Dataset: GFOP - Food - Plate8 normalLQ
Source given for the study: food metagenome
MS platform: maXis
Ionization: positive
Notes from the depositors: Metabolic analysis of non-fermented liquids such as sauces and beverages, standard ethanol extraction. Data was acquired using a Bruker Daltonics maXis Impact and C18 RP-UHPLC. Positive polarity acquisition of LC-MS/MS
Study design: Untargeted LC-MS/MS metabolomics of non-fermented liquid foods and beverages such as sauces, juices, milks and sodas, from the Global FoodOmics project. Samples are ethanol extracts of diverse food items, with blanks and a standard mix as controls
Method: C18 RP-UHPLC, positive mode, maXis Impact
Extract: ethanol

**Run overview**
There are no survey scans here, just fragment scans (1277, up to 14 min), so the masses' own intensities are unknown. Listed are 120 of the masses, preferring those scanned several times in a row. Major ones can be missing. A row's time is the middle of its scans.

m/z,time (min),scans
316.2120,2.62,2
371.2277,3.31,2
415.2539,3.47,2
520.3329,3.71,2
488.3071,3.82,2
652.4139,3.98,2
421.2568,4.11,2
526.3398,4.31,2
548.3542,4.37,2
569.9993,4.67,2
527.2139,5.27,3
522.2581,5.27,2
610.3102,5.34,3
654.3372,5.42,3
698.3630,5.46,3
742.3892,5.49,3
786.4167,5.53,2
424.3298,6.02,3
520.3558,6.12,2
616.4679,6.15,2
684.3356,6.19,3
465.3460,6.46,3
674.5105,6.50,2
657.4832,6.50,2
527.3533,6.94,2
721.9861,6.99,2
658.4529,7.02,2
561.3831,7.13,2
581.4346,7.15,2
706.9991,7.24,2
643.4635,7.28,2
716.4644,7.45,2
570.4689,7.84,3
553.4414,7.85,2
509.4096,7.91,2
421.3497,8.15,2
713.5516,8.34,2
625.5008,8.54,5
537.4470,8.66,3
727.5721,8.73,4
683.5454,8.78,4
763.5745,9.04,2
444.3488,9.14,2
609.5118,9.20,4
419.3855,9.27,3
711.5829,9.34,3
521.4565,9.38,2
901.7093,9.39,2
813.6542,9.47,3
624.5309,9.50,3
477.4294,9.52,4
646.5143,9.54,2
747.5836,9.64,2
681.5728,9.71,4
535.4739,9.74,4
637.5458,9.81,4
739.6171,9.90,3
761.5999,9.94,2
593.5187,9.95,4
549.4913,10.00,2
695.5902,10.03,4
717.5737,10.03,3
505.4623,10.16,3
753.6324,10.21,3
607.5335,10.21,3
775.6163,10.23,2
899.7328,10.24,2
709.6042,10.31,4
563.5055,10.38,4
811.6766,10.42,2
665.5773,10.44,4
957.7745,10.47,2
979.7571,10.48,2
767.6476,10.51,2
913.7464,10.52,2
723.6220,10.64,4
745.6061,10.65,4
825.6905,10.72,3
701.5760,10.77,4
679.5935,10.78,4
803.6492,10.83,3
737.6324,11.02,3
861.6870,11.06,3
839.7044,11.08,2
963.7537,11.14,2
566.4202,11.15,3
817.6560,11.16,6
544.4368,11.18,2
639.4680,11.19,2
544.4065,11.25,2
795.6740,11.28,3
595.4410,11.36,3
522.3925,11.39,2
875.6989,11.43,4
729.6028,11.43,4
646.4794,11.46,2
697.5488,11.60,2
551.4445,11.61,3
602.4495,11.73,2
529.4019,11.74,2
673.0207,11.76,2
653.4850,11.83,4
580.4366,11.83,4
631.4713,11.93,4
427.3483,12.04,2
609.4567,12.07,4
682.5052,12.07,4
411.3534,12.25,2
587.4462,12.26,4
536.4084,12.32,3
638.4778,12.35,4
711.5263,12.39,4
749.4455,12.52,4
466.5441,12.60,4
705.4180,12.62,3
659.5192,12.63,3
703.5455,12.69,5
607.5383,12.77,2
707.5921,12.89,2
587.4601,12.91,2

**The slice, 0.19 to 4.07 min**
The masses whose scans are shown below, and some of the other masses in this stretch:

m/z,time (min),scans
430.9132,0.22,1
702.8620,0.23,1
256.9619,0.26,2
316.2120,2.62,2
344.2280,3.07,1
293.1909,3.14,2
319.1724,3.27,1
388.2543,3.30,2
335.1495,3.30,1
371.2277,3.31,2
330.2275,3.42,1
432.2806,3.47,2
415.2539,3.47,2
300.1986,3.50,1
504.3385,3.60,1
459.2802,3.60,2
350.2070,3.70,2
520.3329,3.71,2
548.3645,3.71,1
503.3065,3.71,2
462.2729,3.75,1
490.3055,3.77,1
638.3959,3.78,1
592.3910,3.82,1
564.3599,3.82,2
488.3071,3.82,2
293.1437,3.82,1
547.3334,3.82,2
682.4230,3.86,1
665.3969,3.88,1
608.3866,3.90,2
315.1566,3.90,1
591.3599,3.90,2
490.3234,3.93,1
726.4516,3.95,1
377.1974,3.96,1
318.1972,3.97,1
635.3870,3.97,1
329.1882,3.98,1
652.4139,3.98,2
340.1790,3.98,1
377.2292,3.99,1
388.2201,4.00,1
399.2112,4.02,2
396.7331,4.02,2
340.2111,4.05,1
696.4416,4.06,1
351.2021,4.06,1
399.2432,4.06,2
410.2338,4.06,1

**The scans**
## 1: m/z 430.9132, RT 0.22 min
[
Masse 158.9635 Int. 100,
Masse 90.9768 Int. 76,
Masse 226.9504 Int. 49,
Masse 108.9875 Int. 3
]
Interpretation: Reads as salt cluster ion. (p = 0.80)

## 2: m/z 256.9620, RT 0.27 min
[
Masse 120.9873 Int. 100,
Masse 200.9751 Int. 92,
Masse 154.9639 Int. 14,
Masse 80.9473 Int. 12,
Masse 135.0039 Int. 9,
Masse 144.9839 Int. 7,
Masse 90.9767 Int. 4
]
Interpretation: Reads as inorganic or metal-containing ion. (p = 0.80)

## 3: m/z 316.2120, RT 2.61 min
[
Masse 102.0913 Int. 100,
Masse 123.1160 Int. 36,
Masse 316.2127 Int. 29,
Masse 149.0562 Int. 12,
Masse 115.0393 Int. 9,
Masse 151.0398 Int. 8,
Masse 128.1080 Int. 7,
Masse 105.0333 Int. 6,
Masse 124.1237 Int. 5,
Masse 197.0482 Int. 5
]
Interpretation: Ion C16H30NO5+, likely [M+H]+ of C16H29NO5; structure open. (p = 0.87).
Candidates for C16H29NO5 [M+H]+, with the chance of each:
COC(=O)CCC(=O)OCCN1C(C)(C)CC(O)CC1(C)C (21%)
COC(=O)CCC(=O)OC1CC(C)(C)N(CCO)C(C)(C)C1 (in silico) (6%)
not listed (73%)
Fragment ions:
102.0913: C5H12NO+
105.0333: C7H5O+
115.0393: C5H7O3+
123.1160: C9H15+ (loss of C7H15NO5)
128.1080: C7H14NO+ (loss of C9H16O4)
151.0398: C8H7O3+
316.2127: precursor

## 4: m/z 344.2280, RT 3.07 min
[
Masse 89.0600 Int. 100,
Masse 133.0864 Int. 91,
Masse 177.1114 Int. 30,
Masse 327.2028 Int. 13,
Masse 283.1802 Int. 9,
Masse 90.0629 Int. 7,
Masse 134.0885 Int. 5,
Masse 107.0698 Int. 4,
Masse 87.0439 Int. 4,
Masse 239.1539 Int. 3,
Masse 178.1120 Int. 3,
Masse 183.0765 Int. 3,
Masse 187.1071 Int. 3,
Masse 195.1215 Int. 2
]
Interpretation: Tentative: heptaethylene glycol (C14H30O8, [M+NH4]+), OCCOCCOCCOCCOCCOCCOCCO, or a close isomer.
Fragment ions:
87.0439: C4H7O2+
89.0600: C4H9O2+

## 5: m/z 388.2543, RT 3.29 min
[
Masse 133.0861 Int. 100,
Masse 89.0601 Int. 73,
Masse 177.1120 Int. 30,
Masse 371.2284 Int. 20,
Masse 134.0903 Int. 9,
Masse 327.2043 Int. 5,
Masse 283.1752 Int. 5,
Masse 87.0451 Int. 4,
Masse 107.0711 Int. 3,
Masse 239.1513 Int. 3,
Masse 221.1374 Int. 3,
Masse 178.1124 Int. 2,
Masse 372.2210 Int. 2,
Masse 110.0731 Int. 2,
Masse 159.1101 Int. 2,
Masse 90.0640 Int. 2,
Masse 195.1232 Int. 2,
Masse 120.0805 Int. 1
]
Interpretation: [M+NH4]+ of C16H34O9, probably Octaethylene glycol, OCCOCCOCCOCCOCCOCCOCCOCCO. (p = 0.90).
Candidates for C16H34O9 [M+NH4]+, with the chance of each:
Octaethylene glycol, OCCOCCOCCOCCOCCOCCOCCOCCO (90%)
not listed (10%)
Fragment ions:
89.0601: C4H9O2+ (piece *CCOCCO)
283.1752: C12H27O7+ (piece *OCCOCCOCCOCCOCCOCCO)
371.2284: C16H35O9+ (loss of NH3)

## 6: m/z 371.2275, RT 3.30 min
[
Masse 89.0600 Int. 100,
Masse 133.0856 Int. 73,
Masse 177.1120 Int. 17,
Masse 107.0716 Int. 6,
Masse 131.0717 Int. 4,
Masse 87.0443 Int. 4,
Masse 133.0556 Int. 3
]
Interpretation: Appears at about the same time as scan 5, and together they fit one molecule, C16H34O9, as [M+NH4]+ there and [M+H]+ here. Octaethylene glycol, OCCOCCOCCOCCOCCOCCOCCOCCO; C16H34O9, [M+H]+. No standard was run. (p = 0.92).
Candidates for C16H34O9 [M+H]+, with the chance of each:
Octaethylene glycol, OCCOCCOCCOCCOCCOCCOCCOCCO (92%)
not listed (8%)
Fragment ions:
89.0600: C4H9O2+ (piece *CCOCCO)

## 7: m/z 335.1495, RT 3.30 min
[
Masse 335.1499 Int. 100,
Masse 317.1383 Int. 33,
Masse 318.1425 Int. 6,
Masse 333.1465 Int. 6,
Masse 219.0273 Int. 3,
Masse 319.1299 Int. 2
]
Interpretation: Precursor loses H2O to 317.1383. Formula candidates: C18H23O6+ 0.84. The first would be C18H22O6 as [M+H]+.

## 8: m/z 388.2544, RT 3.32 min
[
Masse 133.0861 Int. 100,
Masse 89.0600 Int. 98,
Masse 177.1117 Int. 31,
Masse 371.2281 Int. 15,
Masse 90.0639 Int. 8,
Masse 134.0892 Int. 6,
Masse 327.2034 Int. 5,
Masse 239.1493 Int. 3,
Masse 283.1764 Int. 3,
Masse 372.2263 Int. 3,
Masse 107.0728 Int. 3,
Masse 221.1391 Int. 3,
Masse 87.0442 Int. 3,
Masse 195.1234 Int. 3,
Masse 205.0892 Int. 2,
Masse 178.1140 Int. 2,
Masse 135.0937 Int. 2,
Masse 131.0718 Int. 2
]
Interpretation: [M+NH4]+ of C16H34O9, probably Octaethylene glycol, OCCOCCOCCOCCOCCOCCOCCOCCO. (p = 0.89).
Candidates for C16H34O9 [M+NH4]+, with the chance of each:
Octaethylene glycol, OCCOCCOCCOCCOCCOCCOCCOCCO (89%)
not listed (11%)
Fragment ions:
89.0600: C4H9O2+ (piece *CCOCCO)
327.2034: C14H31O8+ (piece *OCCOCCOCCOCCOCCOCCOCCO)
371.2281: C16H35O9+ (loss of NH3)

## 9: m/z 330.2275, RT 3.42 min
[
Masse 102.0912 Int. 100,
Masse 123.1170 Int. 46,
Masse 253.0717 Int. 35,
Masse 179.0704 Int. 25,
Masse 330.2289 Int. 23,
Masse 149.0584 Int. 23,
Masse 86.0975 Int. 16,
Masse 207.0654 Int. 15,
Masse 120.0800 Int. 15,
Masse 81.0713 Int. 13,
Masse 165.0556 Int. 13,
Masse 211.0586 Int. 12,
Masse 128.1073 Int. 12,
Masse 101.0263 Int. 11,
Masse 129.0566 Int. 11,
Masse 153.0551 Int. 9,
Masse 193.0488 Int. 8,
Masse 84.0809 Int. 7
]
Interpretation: Tentative composition C17H32NO5+. (p = 0.79).
Candidates for C17H31NO5 [M+H]+, with the chance of each:
COC(=O)C=CC(OC)OCCN1C(C)(C)CC(O)CC1(C)C (11%)
not listed (89%)
Fragment ions:
84.0809: C5H10N+
86.0975: C5H12N+
102.0912: C5H12NO+
120.0800: C8H10N+
123.1170: C9H15+
128.1073: C7H14NO+
129.0566: C9H7N+•
153.0551: C8H9O3+
165.0556: C9H9O3+
179.0704: C10H11O3+
330.2289: precursor

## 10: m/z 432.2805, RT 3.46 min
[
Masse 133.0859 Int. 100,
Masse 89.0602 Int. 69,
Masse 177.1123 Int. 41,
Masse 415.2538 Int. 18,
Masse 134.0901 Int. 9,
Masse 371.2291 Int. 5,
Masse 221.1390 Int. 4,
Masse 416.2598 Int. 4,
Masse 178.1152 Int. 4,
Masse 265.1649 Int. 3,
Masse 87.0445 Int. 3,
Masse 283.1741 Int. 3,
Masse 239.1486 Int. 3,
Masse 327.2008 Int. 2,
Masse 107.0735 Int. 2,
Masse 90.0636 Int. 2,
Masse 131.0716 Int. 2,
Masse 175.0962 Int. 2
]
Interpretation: [M+NH4]+ of C18H38O10, probably Nonaethylene glycol, OCCOCCOCCOCCOCCOCCOCCOCCOCCO. (p = 0.87).
Candidates for C18H38O10 [M+NH4]+, with the chance of each:
Nonaethylene glycol, OCCOCCOCCOCCOCCOCCOCCOCCOCCO (87%)
not listed (13%)
Fragment ions:
89.0602: C4H9O2+ (piece *CCOCCO)
221.1390: C10H21O5+ (piece *CCOCCOCCOCCOCCO)
371.2291: C16H35O9+ (piece *OCCOCCOCCOCCOCCOCCOCCOCCO)
415.2538: C18H39O10+ (loss of NH3)

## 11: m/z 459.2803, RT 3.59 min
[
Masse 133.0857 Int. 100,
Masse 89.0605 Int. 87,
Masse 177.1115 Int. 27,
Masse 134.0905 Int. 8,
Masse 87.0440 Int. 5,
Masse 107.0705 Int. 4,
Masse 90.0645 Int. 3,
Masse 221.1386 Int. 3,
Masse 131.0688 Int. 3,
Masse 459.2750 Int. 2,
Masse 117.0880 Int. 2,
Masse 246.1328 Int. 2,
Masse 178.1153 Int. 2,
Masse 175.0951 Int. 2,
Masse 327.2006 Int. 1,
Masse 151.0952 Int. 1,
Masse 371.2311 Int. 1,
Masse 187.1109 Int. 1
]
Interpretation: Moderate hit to decaethylene glycol, OCCOCCOCCOCCOCCOCCOCCOCCOCCOCCO; C20H42O11 as [M+H]+. The formula is firmer than the structure.
Fragment ions:
87.0440: C4H7O2+
89.0605: C4H9O2+
107.0705: C4H11O3+
221.1386: C10H21O5+
327.2006: C14H31O8+ (loss of C6H12O3)

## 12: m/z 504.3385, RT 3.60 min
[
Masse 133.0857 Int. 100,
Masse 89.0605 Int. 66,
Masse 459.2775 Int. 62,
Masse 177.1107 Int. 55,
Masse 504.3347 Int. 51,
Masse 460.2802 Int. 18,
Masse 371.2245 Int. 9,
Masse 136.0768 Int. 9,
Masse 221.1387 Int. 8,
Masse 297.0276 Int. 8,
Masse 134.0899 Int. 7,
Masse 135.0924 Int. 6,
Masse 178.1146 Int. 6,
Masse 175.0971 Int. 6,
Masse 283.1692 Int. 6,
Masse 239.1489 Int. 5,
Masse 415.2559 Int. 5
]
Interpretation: Low-mass fragments fit 136.0768 C8H10NO+, 89.0605 C4H9O2+. Commonly read as 89.0605 (polyethylene glycol unit), though other structures fit.

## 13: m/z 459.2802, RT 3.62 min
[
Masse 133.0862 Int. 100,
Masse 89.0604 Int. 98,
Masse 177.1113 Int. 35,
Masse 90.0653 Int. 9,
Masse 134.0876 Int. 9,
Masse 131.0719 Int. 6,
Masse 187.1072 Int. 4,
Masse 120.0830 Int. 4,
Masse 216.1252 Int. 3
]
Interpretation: [M+H]+ of C20H42O11, probably decaethylene glycol, OCCOCCOCCOCCOCCOCCOCCOCCOCCOCCO. (p = 0.90). Likely class: Organooxygen compounds.
Candidates for C20H42O11 [M+H]+, with the chance of each:
decaethylene glycol, OCCOCCOCCOCCOCCOCCOCCOCCOCCOCCO (90%)
not listed (10%)
Fragment ions:
89.0604: C4H9O2+ (piece *CCOCCO)

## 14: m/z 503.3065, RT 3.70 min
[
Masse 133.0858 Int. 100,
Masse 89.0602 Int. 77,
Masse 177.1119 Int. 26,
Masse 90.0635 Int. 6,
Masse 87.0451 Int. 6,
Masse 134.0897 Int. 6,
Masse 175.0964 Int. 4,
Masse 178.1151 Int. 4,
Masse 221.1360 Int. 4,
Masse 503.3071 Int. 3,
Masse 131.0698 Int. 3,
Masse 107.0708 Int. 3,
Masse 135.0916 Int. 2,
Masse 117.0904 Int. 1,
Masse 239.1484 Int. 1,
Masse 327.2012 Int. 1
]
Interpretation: Putatively undecaethylene glycol (C22H46O12, [M+H]+): OCCOCCOCCOCCOCCOCCOCCOCCOCCOCCOCCO.
Fragment ions:
87.0451: C4H7O2+
89.0602: C4H9O2+ (piece *CCOCCO)
107.0708: C4H11O3+ (piece *OCCOCCO)
117.0904: C6H13O2+
131.0698: C6H11O3+
175.0964: C8H15O4+
239.1484: C10H23O6+ (piece *OCCOCCOCCOCCOCCO)
327.2012: C14H31O8+ (piece *OCCOCCOCCOCCOCCOCCOCCO)
503.3071: precursor

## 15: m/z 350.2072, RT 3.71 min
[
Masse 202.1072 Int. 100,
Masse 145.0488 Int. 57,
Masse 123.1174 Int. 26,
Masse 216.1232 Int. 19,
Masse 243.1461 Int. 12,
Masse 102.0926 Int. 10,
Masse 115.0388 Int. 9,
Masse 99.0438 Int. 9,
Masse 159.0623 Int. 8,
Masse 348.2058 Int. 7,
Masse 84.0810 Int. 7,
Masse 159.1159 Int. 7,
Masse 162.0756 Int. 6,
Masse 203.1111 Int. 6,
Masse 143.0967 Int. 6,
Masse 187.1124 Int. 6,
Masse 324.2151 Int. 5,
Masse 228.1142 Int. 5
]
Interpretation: Low-mass fragments fit 123.1174 C9H15+, 115.0388 C5H7O3+, 84.0810 C5H10N+. Formula candidates: C18H28N3O4+ 0.32.

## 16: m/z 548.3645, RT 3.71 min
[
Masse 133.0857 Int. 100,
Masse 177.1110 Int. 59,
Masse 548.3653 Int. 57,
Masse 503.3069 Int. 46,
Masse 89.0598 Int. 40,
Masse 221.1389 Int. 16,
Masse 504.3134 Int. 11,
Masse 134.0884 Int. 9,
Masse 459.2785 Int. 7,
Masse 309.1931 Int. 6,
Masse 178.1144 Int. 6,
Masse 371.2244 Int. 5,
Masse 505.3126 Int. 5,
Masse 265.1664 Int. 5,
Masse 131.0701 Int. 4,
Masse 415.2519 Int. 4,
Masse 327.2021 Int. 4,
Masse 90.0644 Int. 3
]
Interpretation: Ion C24H54NO12+, likely [M+NH4]+ of C24H50O12; structure open. (p = 0.90).
Candidates for C24H50O12 [M+NH4]+, with the chance of each:
CCOCCOCCOCCOCCOCCOCCOCCOCCOCCOCCOCCO (in silico) (13%)
not listed (87%)
Fragment ions:
89.0598: C4H9O2+
131.0701: C6H11O3+
221.1389: C10H21O5+
265.1664: C12H25O6+
459.2785: C20H43O11+ (loss of C4H11NO)
503.3069: C22H47O12+ (loss of C2H7N)
548.3653: precursor

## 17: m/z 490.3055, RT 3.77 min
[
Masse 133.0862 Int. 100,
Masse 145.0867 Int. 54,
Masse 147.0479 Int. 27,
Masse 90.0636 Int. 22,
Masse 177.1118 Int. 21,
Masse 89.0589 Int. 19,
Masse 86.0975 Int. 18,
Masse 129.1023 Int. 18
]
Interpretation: Low-mass fragments fit 145.0867 C7H13O3+, 89.0589 C4H9O2+, 86.0975 C5H12N+. Commonly read as 89.0589 (polyethylene glycol unit), 86.0975 (leucine or isoleucine immonium), though other structures fit.

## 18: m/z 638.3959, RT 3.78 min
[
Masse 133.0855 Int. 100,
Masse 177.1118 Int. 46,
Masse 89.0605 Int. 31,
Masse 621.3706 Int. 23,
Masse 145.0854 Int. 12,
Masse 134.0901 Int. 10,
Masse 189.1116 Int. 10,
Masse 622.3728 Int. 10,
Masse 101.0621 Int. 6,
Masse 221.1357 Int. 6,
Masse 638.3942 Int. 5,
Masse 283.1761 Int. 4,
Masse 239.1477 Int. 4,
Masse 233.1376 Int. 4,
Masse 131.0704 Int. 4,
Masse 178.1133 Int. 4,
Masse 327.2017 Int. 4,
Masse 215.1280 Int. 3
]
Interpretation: Ion C27H60NO15+, likely [M+NH4]+ of C27H56O15; structure open. (p = 0.75).
Fragment ions:
89.0605: C4H9O2+
131.0704: C6H11O3+
145.0854: C7H13O3+
189.1116: C9H17O4+
233.1376: C11H21O5+
283.1761: C12H27O7+
621.3706: C27H57O15+ (loss of NH3)
638.3942: precursor

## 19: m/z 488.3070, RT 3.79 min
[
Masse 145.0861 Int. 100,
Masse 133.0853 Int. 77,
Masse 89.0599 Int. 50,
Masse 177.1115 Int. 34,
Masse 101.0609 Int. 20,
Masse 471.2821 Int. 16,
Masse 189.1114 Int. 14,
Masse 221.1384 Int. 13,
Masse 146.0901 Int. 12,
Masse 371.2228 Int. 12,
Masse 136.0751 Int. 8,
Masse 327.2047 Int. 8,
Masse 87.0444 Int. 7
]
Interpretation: [M+NH4]+ of C21H42O11; best candidate, uncertain: CCOC(=O)CCOCCOCCOCCOCCOCCOCCOCCOCCO. (p = 0.64).
Candidates for C21H42O11 [M+NH4]+, with the chance of each:
CCOC(=O)CCOCCOCCOCCOCCOCCOCCOCCOCCO (64%)
not listed (36%)
Fragment ions:
87.0444: C4H7O2+
89.0599: C4H9O2+
145.0861: C7H13O3+
189.1114: C9H17O4+
221.1384: C10H21O5+
471.2821: C21H43O11+ (loss of NH3)

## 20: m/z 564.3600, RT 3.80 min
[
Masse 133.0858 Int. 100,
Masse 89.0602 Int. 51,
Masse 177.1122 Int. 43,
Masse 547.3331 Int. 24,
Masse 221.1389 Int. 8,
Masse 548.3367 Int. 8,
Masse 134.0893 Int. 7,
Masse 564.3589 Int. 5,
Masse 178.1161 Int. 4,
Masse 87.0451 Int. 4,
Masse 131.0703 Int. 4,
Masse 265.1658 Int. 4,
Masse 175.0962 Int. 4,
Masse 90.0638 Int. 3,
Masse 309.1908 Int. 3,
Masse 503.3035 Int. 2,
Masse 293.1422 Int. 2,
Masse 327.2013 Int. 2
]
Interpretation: Putatively dodecaethylene glycol (C24H50O13, [M+NH4]+): O(CCOCCO)CCOCCOCCOCCOCCOCCOCCOCCOCCOCCO Regioisomers cannot be ruled out by MS2.
Fragment ions:
87.0451: C4H7O2+
89.0602: C4H9O2+ (piece *CCOCCO)
131.0703: C6H11O3+
175.0962: C8H15O4+
221.1389: C10H21O5+ (piece *CCOCCOCCOCCOCCO)
265.1658: C12H25O6+ (piece *CCOCCOCCOCCOCCOCCO)
309.1908: C14H29O7+ (piece *CCOCCOCCOCCOCCOCCOCCO)
547.3331: C24H51O13+ (loss of NH3)
564.3589: precursor

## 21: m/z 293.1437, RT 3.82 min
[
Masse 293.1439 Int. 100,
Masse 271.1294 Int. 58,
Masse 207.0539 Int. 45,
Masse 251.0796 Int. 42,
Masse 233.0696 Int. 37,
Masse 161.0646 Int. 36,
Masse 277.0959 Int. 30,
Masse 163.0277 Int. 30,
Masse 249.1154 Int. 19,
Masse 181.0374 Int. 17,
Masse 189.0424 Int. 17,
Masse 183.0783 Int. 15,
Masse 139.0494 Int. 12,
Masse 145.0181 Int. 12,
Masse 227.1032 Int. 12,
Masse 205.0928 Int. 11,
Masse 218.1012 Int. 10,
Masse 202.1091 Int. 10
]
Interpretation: Probably not a sample metabolite as such: calcium adduct ion, CaC15H25O3+. (p = 0.55)

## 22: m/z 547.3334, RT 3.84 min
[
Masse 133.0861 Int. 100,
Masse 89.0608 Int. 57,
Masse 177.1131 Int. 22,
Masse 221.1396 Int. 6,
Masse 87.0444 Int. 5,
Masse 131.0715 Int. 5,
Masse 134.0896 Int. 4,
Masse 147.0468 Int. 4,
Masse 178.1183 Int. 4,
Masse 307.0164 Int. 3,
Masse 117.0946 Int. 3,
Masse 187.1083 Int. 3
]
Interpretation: Comes out with scan 20, and together they fit one molecule, C24H50O13, as [M+NH4]+ there and [M+H]+ here. [M+H]+ of C24H50O13; best candidate, uncertain: dodecaethylene glycol, OCCOCCOCCOCCOCCOCCOCCOCCOCCOCCOCCOCCO. (p = 0.66). Likely class: Organooxygen compounds. A better scan would help confirm this.
Candidates for C24H50O13 [M+H]+, with the chance of each:
dodecaethylene glycol, OCCOCCOCCOCCOCCOCCOCCOCCOCCOCCOCCOCCO (66%)
not listed (34%)
Fragment ions:
87.0444: C4H7O2+
89.0608: C4H9O2+
221.1396: C10H21O5+

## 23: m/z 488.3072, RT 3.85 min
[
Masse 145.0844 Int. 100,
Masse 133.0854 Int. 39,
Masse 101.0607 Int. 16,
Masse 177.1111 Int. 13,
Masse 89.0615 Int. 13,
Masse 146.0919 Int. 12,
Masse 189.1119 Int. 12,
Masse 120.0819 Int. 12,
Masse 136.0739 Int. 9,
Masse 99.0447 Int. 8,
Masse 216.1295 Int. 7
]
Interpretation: Low-mass fragments fit 146.0919 C5H12N3O2+, 120.0819 C8H10N+, 101.0607 C5H9O2+, 99.0447 C5H7O2+.

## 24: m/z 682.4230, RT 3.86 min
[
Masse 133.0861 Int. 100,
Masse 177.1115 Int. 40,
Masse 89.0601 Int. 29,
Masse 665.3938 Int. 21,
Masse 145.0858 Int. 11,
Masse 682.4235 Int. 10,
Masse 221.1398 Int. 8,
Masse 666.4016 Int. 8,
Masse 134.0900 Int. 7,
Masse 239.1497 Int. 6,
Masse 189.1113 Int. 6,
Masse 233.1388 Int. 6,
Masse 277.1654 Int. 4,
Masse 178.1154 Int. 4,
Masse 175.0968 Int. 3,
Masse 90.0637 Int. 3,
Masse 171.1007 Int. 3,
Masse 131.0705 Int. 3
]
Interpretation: Ion C29H64NO16+, likely [M+NH4]+ of C29H60O16; structure open. (p = 0.80).
Candidates for C29H60O16 [M+NH4]+, with the chance of each:
OCCOCCOCCOCCOCCOCCOCCOCC(O)COCCOCCOCCOCCOCCOCCO (in silico) (12%)
COC(O)COCCOCCOCCOCCOCCOCCOCCOCCOCCOCCOCCOCCOCCO (5%)
OCCOCCOCCOCCOCCOCCOCC(O)CC(O)COCCOCCOCCOCCOCCOCCO (in silico) (4%)
not listed (79%)
Fragment ions:
89.0601: C4H9O2+
145.0858: C7H13O3+
189.1113: C9H17O4+
221.1398: C10H21O5+
233.1388: C11H21O5+
239.1497: C10H23O6+
277.1654: C13H25O6+
665.3938: C29H61O16+ (loss of NH3)
682.4235: precursor

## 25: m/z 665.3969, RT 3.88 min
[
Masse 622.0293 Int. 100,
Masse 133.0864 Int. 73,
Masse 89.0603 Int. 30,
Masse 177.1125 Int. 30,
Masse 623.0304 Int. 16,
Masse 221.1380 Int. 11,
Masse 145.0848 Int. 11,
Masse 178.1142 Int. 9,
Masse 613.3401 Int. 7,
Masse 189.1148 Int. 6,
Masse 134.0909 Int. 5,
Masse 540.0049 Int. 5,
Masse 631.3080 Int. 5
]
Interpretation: Appears at about the same time as scan 24, and the two masses fit one molecule, C29H60O16, as [M+NH4]+ there and [M+H]+ here. So this ion is probably C29H61O16+.
Fragment ions:
89.0603: C4H9O2+
221.1380: C10H21O5+
613.3401: C28H53O14+

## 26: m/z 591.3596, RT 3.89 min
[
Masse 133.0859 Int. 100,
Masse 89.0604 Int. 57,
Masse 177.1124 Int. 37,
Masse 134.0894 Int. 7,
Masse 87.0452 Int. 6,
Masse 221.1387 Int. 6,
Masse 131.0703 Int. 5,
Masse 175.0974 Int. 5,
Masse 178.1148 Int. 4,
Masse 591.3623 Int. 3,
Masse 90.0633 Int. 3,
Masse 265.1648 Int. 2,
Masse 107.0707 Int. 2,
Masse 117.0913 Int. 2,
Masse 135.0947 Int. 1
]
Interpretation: Neutral formula C26H54O14 ([M+H]+); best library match HO-PEG13-OH, SMILES OCCOCCOCCOCCOCCOCCOCCOCCOCCOCCOCCOCCOCCO.
Fragment ions:
89.0604: C4H9O2+ (piece *CCOCCO)
117.0913: C6H13O2+
131.0703: C6H11O3+
175.0974: C8H15O4+
221.1387: C10H21O5+ (piece *CCOCCOCCOCCOCCO)
265.1648: C12H25O6+ (piece *CCOCCOCCOCCOCCOCCO)
591.3623: precursor

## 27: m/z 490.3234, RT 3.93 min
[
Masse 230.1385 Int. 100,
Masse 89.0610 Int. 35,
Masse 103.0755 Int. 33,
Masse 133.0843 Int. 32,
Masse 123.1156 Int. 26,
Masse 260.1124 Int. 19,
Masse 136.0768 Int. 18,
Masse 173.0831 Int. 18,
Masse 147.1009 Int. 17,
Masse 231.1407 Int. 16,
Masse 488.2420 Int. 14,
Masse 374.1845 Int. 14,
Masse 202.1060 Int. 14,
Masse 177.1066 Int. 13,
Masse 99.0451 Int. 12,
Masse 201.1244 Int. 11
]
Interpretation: Tentative composition C21H48NO11+. (p = 0.77).
Fragment ions:
99.0451: C5H7O2+
103.0755: C5H11O2+
147.1009: C7H15O3+
173.0831: C11H11NO+•
230.1385: C11H20NO4+
260.1124: C11H18NO6+

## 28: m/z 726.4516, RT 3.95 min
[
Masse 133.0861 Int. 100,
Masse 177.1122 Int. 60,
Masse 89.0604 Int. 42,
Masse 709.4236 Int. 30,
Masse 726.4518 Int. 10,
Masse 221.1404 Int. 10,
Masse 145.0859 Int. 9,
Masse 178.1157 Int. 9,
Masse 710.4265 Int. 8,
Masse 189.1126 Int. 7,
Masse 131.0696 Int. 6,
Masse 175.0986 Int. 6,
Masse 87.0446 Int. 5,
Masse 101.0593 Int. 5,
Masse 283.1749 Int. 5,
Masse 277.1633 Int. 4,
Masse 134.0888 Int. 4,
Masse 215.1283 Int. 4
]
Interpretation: Ion C31H68NO17+, likely [M+NH4]+ of C31H64O17; structure open. (p = 0.80).
Candidates for C31H64O17 [M+NH4]+, with the chance of each:
OCCOCCOCCOCCOCCOCCOCCOCC(O)COCCOCCOCCOCCOCCOCCOCCO (in silico) (10%)
not listed (90%)
Fragment ions:
87.0446: C4H7O2+
89.0604: C4H9O2+
101.0593: C5H9O2+
131.0696: C6H11O3+
145.0859: C7H13O3+
189.1126: C9H17O4+
221.1404: C13H19NO2+•
277.1633: C13H25O6+
283.1749: C12H27O7+
709.4236: C31H65O17+ (loss of NH3)
726.4518: precursor

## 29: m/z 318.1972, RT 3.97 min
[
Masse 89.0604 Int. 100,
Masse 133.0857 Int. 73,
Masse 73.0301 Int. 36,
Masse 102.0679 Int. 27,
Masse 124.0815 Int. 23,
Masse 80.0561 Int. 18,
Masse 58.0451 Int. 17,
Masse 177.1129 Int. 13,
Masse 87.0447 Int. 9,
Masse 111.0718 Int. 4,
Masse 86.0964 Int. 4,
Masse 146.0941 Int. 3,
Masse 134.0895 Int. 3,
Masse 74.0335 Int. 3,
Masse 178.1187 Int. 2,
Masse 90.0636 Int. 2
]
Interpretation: Low-mass fragments fit 89.0604 C4H9O2+, 87.0447 C4H7O2+. Commonly read as 89.0604 (polyethylene glycol unit), though other structures fit.

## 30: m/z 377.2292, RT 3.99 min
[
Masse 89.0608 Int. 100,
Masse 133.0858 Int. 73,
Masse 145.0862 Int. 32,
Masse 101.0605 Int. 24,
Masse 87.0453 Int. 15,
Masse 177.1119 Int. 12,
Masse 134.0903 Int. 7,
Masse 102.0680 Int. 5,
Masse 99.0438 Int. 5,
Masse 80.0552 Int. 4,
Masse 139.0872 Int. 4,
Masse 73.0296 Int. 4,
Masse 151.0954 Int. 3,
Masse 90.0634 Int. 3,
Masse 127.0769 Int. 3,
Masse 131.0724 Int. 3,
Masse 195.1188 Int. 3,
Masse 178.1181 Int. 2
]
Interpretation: Low-mass fragments fit 101.0605 C5H9O2+, 89.0608 C4H9O2+. Commonly read as 89.0608 (polyethylene glycol unit), though other structures fit. Formula candidates: C17H33N2O7+ 0.12.

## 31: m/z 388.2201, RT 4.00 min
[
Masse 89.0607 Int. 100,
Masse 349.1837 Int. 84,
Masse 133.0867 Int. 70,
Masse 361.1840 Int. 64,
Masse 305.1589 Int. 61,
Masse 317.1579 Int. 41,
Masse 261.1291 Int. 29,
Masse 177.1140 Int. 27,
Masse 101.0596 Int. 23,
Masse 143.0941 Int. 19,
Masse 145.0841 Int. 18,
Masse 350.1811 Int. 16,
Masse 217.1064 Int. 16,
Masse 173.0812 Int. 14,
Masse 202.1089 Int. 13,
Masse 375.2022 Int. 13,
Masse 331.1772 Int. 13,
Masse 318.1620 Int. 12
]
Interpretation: Low-mass fragments fit 89.0607 C4H9O2+. Commonly read as 89.0607 (polyethylene glycol unit), though other structures fit.

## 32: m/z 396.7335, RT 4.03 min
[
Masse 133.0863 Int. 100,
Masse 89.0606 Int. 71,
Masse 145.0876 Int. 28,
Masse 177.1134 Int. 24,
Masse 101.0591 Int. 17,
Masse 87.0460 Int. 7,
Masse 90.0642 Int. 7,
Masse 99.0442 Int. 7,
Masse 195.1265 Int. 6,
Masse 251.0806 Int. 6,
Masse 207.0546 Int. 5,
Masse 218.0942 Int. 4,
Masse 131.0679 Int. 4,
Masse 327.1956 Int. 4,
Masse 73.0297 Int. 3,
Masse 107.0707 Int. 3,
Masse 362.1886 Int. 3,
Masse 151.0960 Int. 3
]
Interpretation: Low-mass fragments fit 89.0606 C4H9O2+. Commonly read as 89.0606 (polyethylene glycol unit), though other structures fit.

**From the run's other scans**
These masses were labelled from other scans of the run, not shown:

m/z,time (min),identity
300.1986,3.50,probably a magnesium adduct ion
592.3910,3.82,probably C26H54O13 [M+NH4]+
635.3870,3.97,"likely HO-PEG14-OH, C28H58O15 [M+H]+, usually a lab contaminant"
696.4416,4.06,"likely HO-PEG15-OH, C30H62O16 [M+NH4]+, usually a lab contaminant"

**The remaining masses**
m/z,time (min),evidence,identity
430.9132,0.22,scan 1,probably a salt cluster ion
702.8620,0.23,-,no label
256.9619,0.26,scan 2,probably an inorganic or metal-containing ion
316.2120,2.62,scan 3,probably C16H29NO5 [M+H]+
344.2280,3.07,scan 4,"tentatively heptaethylene glycol or an isomer, C14H30O8 [M+NH4]+, usually a lab contaminant"
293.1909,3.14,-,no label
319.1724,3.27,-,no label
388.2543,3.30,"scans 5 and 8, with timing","probably [M+NH4]+ of the molecule that gives 371.2277 (Octaethylene glycol), usually a lab contaminant"
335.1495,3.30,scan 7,no label
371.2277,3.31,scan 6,"Octaethylene glycol, C16H34O9 [M+H]+, usually a lab contaminant"
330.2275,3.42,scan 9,tentatively C17H32NO5+
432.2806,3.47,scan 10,"likely Nonaethylene glycol, C18H38O10 [M+NH4]+, usually a lab contaminant"
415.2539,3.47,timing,"probably [M+H]+ of the molecule that gives 432.2806 (likely Nonaethylene glycol), usually a lab contaminant"
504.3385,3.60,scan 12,no label
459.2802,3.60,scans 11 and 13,"likely decaethylene glycol, C20H42O11 [M+H]+, usually a lab contaminant"
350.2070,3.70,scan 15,no label
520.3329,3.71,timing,"probably [M+NH4]+ of the molecule that gives 503.3065 (putatively undecaethylene glycol), usually a lab contaminant"
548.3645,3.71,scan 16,probably C24H50O12 [M+NH4]+
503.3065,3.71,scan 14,"putatively undecaethylene glycol, C22H46O12 [M+H]+, usually a lab contaminant"
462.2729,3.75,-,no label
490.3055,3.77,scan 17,no label
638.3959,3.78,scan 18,probably C27H56O15 [M+NH4]+
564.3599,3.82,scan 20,"putatively dodecaethylene glycol, C24H50O13 [M+NH4]+, usually a lab contaminant"
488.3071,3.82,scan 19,"tentatively CCOC(=O)CCOCCOCCOCCOCCOCCOCCOCCOCCO, C21H42O11 [M+NH4]+, usually a lab contaminant"
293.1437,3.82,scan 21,probably a calcium adduct ion
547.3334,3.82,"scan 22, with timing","probably [M+H]+ of the molecule that gives 564.3599 (putatively dodecaethylene glycol), usually a lab contaminant"
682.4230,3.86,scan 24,probably C29H60O16 [M+NH4]+
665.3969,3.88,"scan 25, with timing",probably [M+H]+ of the molecule that gives 682.4230 (C29H60O16)
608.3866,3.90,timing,"probably [M+NH4]+ of the molecule that gives 591.3599 (putatively HO-PEG13-OH), usually a lab contaminant"
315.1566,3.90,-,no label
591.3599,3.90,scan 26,"putatively HO-PEG13-OH, C26H54O14 [M+H]+, usually a lab contaminant"
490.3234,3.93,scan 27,tentatively C21H48NO11+
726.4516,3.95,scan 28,probably C31H64O17 [M+NH4]+
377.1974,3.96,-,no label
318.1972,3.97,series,"likely an ethoxylated polymer, in a series 44.026 Da apart in neutral mass"
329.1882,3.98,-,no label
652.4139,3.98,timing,"probably [M+NH4]+ of the molecule that gives 635.3870 (likely HO-PEG14-OH), usually a lab contaminant"
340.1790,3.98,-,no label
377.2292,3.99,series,"likely an ethoxylated polymer, in a series 44.026 Da apart in neutral mass"
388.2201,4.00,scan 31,no label
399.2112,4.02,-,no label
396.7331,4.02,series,"likely an ethoxylated polymer, in a series 44.026 Da apart in neutral mass"
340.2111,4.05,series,"likely an ethoxylated polymer, in a series 44.026 Da apart in neutral mass"
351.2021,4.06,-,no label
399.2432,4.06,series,"likely an ethoxylated polymer, in a series 44.026 Da apart in neutral mass"
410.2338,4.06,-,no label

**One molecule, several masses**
- At 3.31 min, 2 masses probably come from one molecule, Octaethylene glycol (C16H34O9), usually a lab contaminant: 371.2277 [M+H]+ and 388.2543 [M+NH4]+.
- At 3.47 min, 2 masses probably come from one molecule, likely Nonaethylene glycol (C18H38O10), usually a lab contaminant: 432.2806 [M+NH4]+ and 415.2539 [M+H]+.
- At 3.71 min, 2 masses probably come from one molecule, putatively undecaethylene glycol (C22H46O12), usually a lab contaminant: 503.3065 [M+H]+ and 520.3329 [M+NH4]+.
- At 3.82 min, 2 masses probably come from one molecule, putatively dodecaethylene glycol (C24H50O13), usually a lab contaminant: 564.3599 [M+NH4]+ and 547.3334 [M+H]+.
- At 3.86 min, 2 masses probably come from one molecule, C29H60O16: 682.4230 [M+NH4]+ and 665.3969 [M+H]+.
- At 3.90 min, 2 masses probably come from one molecule, putatively HO-PEG13-OH (C26H54O14), usually a lab contaminant: 591.3599 [M+H]+ and 608.3866 [M+NH4]+.
- At 3.97 min, 2 masses probably come from one molecule, likely HO-PEG14-OH (C28H58O15), usually a lab contaminant: 635.3870 [M+H]+ and 652.4139 [M+NH4]+.